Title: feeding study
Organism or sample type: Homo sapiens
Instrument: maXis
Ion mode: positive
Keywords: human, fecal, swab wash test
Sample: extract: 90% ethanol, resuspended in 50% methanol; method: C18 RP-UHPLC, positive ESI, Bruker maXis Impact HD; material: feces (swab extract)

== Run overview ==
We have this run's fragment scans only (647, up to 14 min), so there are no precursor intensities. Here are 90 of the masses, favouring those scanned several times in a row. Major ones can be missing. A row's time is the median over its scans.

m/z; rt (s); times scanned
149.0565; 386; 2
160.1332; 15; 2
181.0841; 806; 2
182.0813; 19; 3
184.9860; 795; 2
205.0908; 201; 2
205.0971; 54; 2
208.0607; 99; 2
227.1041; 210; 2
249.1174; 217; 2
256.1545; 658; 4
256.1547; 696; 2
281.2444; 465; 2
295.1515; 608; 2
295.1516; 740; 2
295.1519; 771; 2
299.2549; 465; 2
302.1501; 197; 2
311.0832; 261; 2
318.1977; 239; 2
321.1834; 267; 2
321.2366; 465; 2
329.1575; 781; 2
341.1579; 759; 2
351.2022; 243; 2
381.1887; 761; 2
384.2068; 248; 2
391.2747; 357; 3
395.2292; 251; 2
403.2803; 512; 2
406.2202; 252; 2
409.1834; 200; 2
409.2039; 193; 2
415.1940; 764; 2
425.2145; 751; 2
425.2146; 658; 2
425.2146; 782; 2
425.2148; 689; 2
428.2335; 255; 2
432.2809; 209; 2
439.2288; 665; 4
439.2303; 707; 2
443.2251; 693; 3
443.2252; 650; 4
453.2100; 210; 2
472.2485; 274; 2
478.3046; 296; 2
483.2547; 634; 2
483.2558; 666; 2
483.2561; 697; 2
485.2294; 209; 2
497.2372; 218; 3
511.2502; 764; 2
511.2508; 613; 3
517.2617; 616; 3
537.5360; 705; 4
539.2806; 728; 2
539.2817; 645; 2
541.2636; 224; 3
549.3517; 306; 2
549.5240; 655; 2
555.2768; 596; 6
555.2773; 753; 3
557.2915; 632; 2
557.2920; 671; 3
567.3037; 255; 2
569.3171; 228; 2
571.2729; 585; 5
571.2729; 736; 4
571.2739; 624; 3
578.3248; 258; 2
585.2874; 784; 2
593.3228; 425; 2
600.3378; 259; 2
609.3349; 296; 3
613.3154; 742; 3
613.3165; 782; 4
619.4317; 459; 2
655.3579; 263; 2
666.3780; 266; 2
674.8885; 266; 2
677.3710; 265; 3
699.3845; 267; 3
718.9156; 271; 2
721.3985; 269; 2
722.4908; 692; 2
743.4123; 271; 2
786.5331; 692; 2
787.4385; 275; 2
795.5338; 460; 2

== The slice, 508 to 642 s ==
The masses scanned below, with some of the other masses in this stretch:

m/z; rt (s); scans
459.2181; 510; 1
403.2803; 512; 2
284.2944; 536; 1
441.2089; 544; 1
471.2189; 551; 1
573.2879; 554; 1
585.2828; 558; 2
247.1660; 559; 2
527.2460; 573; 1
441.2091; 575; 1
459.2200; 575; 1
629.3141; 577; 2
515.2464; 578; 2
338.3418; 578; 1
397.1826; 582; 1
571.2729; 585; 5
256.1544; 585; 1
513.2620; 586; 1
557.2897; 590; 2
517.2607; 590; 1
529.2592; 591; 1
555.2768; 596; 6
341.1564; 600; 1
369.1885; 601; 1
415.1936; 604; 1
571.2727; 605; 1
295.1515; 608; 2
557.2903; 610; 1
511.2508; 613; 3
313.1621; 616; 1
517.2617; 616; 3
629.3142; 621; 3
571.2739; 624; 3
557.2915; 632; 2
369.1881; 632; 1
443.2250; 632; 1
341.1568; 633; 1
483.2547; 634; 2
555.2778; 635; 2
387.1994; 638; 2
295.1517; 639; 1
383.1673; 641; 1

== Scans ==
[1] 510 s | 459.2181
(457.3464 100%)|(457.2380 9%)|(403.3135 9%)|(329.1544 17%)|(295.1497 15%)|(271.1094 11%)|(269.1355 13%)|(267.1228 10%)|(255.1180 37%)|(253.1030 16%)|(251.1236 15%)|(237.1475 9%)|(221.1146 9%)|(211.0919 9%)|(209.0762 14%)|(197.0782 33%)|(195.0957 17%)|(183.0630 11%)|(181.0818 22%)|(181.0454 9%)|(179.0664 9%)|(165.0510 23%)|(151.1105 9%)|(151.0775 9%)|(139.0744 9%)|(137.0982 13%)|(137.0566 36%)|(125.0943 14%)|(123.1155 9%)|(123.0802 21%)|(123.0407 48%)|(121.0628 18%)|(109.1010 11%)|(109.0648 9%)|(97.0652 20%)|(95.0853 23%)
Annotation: Probably not a sample metabolite as such: magnesium adduct ion, MgC16H38N3O8Cl+. Estimated probability 0.85.

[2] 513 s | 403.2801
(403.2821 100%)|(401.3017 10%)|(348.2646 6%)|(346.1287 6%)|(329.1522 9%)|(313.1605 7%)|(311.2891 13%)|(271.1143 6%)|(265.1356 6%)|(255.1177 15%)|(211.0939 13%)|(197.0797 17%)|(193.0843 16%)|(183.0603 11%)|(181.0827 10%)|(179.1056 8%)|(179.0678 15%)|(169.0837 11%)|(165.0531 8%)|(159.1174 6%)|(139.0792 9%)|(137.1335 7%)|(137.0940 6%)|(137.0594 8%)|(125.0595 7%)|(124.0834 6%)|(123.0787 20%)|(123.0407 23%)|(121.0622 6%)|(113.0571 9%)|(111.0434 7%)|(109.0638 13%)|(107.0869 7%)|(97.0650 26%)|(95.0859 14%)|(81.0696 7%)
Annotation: [M+Na]+ of C23H40O4; a weak lead is Persin, CCCCCC=CCC=CCCCCCCCC(=O)CC(O)COC(C)=O or something close to it. Estimated probability 0.59.
Assigned peaks: 81.0696: C6H9+ | 95.0859: C7H11+ | 97.0650: C6H9O+ | 107.0869: C8H11+ | 113.0571: C4H10NaO2+ | 121.0622: C6H10NaO+ | 125.0595: C7H9O2+ | 137.0940: C7H14NaO+ | 137.1335: C10H17+ | 159.1174: C12H15+ | 169.0837: C7H14NaO3+ | 179.0678: C8H12NaO3+ | 211.0939: C9H16NaO4+ | 403.2821: C23H40NaO4+ precursor

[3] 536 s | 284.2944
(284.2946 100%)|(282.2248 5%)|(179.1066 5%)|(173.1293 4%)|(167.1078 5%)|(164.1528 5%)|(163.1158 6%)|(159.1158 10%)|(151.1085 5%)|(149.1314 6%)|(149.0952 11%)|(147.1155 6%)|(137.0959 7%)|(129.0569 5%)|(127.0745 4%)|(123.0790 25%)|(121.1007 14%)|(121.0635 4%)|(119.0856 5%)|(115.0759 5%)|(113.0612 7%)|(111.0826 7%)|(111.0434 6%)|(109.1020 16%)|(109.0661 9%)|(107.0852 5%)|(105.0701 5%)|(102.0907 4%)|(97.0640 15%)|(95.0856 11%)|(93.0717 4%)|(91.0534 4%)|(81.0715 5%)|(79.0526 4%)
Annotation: Candidate ion formulas, none certain: C18H38NO+, score 0.71. If right, neutral C18H37NO, [M+H]+. Assuming C18H38NO+: fragment formulas: 149.1314 C11H17+, 121.1007 C9H13+, 109.1020 C8H13+, 107.0852 C8H11+, 102.0907 C5H12NO+, 97.0640 C6H9O+, 95.0856 C7H11+, 93.0717 C7H9+, 81.0715 C6H9+. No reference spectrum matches.

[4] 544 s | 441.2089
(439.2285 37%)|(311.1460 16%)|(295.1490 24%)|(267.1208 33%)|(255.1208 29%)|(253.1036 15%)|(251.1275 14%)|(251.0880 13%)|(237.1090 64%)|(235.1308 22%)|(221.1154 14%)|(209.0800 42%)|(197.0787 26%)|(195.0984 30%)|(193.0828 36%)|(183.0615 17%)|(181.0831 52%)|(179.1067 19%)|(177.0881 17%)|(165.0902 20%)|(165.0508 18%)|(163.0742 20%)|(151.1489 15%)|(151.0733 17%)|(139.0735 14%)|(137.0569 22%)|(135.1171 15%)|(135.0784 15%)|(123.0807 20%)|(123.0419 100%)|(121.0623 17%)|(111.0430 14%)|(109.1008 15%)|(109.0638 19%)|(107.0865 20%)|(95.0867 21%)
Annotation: Precursor loses C6H10O4 to 295.1490. Low-mass fragments fit 151.1489 C11H19+, 107.0865 C8H11+, 95.0867 C7H11+. Formula: undetermined. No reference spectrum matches.

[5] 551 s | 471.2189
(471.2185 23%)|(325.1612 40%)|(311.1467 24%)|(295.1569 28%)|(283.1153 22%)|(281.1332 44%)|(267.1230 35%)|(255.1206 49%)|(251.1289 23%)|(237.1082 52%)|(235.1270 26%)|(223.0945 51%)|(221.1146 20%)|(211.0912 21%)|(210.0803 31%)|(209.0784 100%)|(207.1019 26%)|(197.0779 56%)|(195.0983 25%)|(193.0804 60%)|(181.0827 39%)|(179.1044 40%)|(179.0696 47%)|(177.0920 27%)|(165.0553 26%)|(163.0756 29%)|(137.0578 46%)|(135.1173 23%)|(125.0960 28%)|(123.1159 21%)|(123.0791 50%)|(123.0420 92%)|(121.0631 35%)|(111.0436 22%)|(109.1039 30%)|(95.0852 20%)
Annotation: Precursor loses C6H10O4 to 325.1612. Low-mass fragments fit 135.1173 C10H15+. Formula: undetermined. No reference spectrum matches.

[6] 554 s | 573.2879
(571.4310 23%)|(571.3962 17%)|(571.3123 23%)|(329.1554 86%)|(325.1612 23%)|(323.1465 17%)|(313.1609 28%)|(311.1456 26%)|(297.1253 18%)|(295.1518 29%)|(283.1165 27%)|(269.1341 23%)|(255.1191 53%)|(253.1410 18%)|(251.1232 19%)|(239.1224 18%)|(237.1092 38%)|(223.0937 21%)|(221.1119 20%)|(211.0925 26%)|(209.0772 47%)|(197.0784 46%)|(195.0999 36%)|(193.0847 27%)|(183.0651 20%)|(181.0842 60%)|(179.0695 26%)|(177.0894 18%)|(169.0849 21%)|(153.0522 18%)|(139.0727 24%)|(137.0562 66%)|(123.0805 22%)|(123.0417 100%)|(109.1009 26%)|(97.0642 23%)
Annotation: Candidate ion formulas, none certain: C26H46NaO12+, score 0.13. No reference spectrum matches.

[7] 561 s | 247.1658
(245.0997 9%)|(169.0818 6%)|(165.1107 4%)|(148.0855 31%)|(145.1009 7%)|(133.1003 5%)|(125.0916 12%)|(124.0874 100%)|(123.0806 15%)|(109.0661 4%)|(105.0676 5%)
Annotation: Ion formula probably C12H19N6+. Estimated probability 0.74.
Assigned peaks: 124.0874: C6H10N3+ | 148.0855: C8H10N3+ (C4H9N3 lost)

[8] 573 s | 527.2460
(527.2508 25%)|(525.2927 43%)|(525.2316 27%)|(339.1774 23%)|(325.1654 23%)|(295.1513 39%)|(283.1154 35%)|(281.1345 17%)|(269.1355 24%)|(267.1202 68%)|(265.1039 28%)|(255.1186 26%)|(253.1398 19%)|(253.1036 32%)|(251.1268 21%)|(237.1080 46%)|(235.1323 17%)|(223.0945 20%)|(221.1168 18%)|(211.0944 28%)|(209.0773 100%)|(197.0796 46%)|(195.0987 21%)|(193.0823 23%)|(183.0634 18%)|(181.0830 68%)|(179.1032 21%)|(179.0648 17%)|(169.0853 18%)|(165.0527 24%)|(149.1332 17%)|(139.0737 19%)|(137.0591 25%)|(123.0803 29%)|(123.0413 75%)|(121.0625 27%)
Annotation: Low-mass fragments fit 149.1332 C11H17+. Candidate ion formulas, none certain: C24H40NaO11+, score 0.11. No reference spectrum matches.

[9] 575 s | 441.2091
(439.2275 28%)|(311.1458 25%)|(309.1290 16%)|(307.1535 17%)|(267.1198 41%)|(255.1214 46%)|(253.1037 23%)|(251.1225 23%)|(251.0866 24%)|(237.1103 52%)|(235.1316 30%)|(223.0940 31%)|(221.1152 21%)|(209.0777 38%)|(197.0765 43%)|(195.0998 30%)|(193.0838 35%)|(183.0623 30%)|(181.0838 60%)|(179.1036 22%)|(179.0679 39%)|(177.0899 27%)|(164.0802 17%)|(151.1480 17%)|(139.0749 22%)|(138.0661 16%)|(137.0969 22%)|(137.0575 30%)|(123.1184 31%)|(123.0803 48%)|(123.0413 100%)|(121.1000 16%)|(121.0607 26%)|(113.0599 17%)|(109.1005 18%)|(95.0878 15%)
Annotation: Ion C20H34NaO9+, likely [M+Na]+ of C20H34O9; structure open. This scan alone may not settle the call. Estimated probability 0.80.
Assigned peaks: 113.0599: C6H9O2+ | 123.1184: C9H15+ | 137.0969: C9H13O+ | 151.1480: C11H19+ | 179.0679: C8H12NaO3+ | 179.1036: C9H16NaO2+ | 183.0623: C7H12NaO4+ | 193.0838: C9H14NaO3+ | 223.0940: C10H16NaO4+ | 253.1037: C11H18NaO5+ | 267.1198: C12H20NaO5+ | 309.1290: C14H22NaO6+ | 311.1458: C14H24NaO6+

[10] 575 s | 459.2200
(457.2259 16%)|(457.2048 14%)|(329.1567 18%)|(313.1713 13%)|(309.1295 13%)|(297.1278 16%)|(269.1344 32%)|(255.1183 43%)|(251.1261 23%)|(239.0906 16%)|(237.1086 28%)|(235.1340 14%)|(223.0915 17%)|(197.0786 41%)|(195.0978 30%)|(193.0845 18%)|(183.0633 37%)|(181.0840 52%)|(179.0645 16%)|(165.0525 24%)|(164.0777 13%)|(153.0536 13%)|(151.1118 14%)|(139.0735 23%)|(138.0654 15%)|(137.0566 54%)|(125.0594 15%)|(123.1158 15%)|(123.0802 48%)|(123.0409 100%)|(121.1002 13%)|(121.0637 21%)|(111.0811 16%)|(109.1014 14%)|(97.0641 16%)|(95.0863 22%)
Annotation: Ion formula probably C20H36NaO10+. This ion alone may not settle the call. Estimated probability 0.83.
Assigned peaks: 95.0863: C7H11+ | 109.1014: C8H13+ | 111.0811: C7H11O+ | 125.0594: C7H9O2+ | 139.0735: C6H12NaO2+ | 151.1118: C10H15O+ | 165.0525: C7H10NaO3+ | 183.0633: C7H12NaO4+ | 235.1340: C14H19O3+ | 269.1344: C12H22NaO5+ | 309.1295: C14H22NaO6+

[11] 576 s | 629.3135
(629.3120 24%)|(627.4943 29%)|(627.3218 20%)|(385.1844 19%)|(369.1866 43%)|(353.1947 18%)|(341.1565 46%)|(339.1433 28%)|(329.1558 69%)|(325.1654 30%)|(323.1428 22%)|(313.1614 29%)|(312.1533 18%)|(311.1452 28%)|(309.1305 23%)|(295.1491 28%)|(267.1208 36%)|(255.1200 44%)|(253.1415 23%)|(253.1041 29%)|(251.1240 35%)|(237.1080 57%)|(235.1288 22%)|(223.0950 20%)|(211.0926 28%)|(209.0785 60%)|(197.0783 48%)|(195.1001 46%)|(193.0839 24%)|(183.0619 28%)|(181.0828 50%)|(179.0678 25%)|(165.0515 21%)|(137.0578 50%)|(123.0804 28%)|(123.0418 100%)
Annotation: Candidate ion formulas, none certain: C29H50NaO13+, score 0.11. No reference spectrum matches.

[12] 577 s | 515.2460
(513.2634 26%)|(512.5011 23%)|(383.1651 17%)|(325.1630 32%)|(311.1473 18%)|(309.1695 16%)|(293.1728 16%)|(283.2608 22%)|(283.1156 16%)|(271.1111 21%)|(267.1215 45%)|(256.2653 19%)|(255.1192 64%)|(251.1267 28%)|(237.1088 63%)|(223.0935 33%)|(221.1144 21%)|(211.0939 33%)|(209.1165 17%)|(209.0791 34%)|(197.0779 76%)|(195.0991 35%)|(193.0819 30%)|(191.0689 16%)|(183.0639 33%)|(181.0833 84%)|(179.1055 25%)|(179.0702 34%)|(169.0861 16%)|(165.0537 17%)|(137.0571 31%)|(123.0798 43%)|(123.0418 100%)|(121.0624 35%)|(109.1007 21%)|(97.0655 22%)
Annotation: Ion formula probably C21H35N6O9+. This spectrum alone may not be enough to confirm it. Estimated probability 0.59.
Assigned peaks: 97.0655: C6H9O+ | 109.1007: C8H13+ | 121.0624: C3H9N2O3+ | 169.0861: C9H13O3+ | 179.0702: C10H11O3+

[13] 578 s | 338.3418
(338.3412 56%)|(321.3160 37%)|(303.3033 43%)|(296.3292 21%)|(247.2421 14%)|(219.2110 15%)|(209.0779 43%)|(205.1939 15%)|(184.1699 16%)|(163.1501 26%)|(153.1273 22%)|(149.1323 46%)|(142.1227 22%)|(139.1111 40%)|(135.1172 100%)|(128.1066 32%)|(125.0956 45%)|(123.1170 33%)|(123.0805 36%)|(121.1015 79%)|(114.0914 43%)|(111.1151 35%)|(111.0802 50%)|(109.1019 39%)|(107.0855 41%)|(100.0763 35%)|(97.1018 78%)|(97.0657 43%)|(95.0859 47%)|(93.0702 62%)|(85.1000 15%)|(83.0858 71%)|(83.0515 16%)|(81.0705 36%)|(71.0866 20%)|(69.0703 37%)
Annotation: Ion C22H44NO+, likely [M+H]+ of C22H43NO; structure open. Estimated probability 0.95. Class: Fatty Acyls.
Assigned peaks: 69.0703: C5H9+ | 71.0866: C5H11+ | 81.0705: C6H9+ | 83.0858: C6H11+ | 85.1000: C6H13+ | 93.0702: C7H9+ | 95.0859: C7H11+ | 97.0657: C6H9O+ | 97.1018: C7H13+ | 100.0763: C5H10NO+ | 107.0855: C8H11+ | 109.1019: C8H13+ | 111.0802: C7H11O+ | 114.0914: C6H12NO+ | 121.1015: C9H13+ | 123.1170: C9H15+ | 125.0956: C8H13O+ | 128.1066: C7H14NO+ | 135.1172: C10H15+ | 139.1111: C9H15O+ | 142.1227: C8H16NO+ | 149.1323: C11H17+ | 153.1273: C10H17O+ | 163.1501: C12H19+ | 184.1699: C11H22NO+ | 296.3292: C20H42N+ (C2H2O lost) | 303.3033: C22H39+ (H2O + NH3 lost) | 321.3160: C22H41O+ (NH3 lost) | 338.3412: C22H44NO+ precursor

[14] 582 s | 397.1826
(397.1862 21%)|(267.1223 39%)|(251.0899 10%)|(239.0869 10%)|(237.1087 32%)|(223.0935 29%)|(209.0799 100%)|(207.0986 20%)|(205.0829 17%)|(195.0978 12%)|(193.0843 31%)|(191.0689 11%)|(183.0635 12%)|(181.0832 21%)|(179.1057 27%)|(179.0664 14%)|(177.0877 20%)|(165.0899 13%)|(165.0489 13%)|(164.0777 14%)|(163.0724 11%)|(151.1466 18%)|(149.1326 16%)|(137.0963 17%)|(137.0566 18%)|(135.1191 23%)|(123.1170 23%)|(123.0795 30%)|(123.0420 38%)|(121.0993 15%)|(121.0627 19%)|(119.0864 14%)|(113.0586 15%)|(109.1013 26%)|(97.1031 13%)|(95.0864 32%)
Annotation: Ion C18H30NaO8+, likely [M+Na]+ of C18H30O8; structure open. Estimated probability 0.84.
Assigned peaks: 95.0864: C7H11+ | 109.1013: C8H13+ | 119.0864: C9H11+ | 121.0627: C6H10NaO+ | 123.1170: C9H15+ | 137.0963: C9H13O+ | 149.1326: C11H17+ | 163.0724: C8H12NaO2+ | 177.0877: C9H14NaO2+ | 179.0664: C8H12NaO3+ | 183.0635: C7H12NaO4+ | 205.0829: C10H14NaO3+ | 207.0986: C10H16NaO3+ | 223.0935: C10H16NaO4+ | 239.0869: C10H16NaO5+ | 251.0899: C11H16NaO5+ | 397.1862: C18H30NaO8+ precursor

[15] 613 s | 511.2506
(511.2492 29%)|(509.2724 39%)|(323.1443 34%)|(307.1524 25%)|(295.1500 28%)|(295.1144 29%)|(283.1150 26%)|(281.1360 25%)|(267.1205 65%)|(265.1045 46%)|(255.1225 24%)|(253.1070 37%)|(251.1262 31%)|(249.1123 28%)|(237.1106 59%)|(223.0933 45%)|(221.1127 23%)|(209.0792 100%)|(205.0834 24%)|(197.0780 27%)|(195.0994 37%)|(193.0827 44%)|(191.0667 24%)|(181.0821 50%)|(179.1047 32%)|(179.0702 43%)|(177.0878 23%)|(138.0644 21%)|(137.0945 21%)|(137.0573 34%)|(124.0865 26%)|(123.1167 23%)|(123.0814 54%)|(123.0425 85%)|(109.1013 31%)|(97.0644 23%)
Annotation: Candidate ion formulas, none certain: C24H40NaO10+, score 0.12. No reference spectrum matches.

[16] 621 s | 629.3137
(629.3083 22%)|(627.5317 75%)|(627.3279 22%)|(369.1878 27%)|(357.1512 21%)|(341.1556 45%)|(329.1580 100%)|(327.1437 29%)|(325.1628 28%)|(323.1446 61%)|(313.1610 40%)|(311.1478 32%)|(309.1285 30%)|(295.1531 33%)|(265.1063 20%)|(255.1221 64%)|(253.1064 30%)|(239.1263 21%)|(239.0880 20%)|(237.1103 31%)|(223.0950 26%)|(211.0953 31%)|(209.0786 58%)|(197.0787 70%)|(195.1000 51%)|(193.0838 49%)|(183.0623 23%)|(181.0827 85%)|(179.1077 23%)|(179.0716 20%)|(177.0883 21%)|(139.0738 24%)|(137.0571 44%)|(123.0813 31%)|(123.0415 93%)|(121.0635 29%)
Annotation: Candidate ion formulas, none certain: C29H50NaO13+, score 0.10. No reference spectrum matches.

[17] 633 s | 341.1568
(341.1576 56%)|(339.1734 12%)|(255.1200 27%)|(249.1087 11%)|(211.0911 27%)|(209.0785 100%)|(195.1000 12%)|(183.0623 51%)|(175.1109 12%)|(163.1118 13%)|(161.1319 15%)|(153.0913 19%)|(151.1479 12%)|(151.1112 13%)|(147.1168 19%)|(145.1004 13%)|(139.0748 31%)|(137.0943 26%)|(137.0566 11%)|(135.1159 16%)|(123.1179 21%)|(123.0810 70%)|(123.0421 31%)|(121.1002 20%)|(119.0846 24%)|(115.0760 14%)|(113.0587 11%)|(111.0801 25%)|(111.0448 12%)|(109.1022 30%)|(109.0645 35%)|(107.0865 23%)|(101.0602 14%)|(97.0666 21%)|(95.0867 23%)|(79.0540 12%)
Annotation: Ion formula probably C15H26NaO7+. This spectrum alone may not be enough to confirm it. Estimated probability 0.67.
Assigned peaks: 79.0540: C6H7+ | 95.0867: C7H11+ | 97.0666: C6H9O+ | 101.0602: C5H9O2+ | 107.0865: C8H11+ | 109.0645: C7H9O+ | 109.1022: C8H13+ | 111.0448: C6H7O2+ | 111.0801: C7H11O+ | 115.0760: C6H11O2+ | 123.1179: C9H15+ | 137.0943: C7H14NaO+ | 147.1168: C11H15+ | 151.1479: C11H19+ | 153.0913: C9H13O2+ | 163.1118: C11H15O+ | 183.0623: C7H12NaO4+ | 249.1087: C12H18NaO4+ (C3H8O3 lost) | 341.1576: C15H26NaO7+ precursor

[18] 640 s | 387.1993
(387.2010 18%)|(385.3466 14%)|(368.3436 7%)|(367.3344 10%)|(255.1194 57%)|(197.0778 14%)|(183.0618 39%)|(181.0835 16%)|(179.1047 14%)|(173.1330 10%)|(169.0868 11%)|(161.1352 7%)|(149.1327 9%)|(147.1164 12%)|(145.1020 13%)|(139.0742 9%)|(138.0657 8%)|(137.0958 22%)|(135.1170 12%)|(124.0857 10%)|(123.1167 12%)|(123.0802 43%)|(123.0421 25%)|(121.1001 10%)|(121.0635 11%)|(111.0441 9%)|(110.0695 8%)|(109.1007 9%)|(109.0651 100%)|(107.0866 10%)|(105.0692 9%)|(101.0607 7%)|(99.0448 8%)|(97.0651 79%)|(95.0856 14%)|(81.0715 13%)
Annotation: Low-mass fragments fit 145.1020 C11H13+, 107.0866 C8H11+, 81.0715 C6H9+. Formula: undetermined. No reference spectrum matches.

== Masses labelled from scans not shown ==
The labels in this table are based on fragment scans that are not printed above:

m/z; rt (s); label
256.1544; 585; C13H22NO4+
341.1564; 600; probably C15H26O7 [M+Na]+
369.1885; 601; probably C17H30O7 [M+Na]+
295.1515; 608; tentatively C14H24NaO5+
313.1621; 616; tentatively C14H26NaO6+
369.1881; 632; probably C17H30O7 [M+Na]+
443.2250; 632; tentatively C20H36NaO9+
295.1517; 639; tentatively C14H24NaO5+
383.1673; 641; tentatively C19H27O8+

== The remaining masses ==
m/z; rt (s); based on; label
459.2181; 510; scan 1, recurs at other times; probably a magnesium adduct ion (perhaps background, or a peak's tail)
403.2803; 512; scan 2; tentatively Persin or an isomer, C23H40O4 [M+Na]+
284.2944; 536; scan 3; not assigned
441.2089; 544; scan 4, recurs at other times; not assigned (perhaps background, or a peak's tail)
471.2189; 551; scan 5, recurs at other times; not assigned (perhaps background, or a peak's tail)
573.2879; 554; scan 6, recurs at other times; not assigned (perhaps background, or a peak's tail)
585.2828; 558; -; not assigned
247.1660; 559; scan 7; tentatively C12H19N6+
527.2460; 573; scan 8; not assigned
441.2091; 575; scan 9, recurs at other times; probably C20H34O9 [M+Na]+ (perhaps background, or a peak's tail)
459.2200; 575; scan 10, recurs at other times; tentatively C20H36NaO10+ (perhaps background, or a peak's tail)
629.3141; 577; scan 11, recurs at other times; not assigned (perhaps background, or a peak's tail)
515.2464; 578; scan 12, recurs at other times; tentatively C21H35N6O9+ (perhaps background, or a peak's tail)
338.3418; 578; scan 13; probably C22H43NO [M+H]+
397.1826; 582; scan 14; probably C18H30O8 [M+Na]+
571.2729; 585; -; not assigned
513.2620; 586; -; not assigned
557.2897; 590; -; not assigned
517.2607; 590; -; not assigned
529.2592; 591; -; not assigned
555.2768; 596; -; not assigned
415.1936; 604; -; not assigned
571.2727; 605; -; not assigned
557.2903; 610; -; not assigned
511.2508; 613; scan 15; not assigned
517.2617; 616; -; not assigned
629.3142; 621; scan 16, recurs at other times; not assigned (perhaps background, or a peak's tail)
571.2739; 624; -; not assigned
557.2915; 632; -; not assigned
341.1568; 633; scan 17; tentatively C15H26NaO7+
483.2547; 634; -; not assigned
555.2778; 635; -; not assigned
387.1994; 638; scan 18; not assigned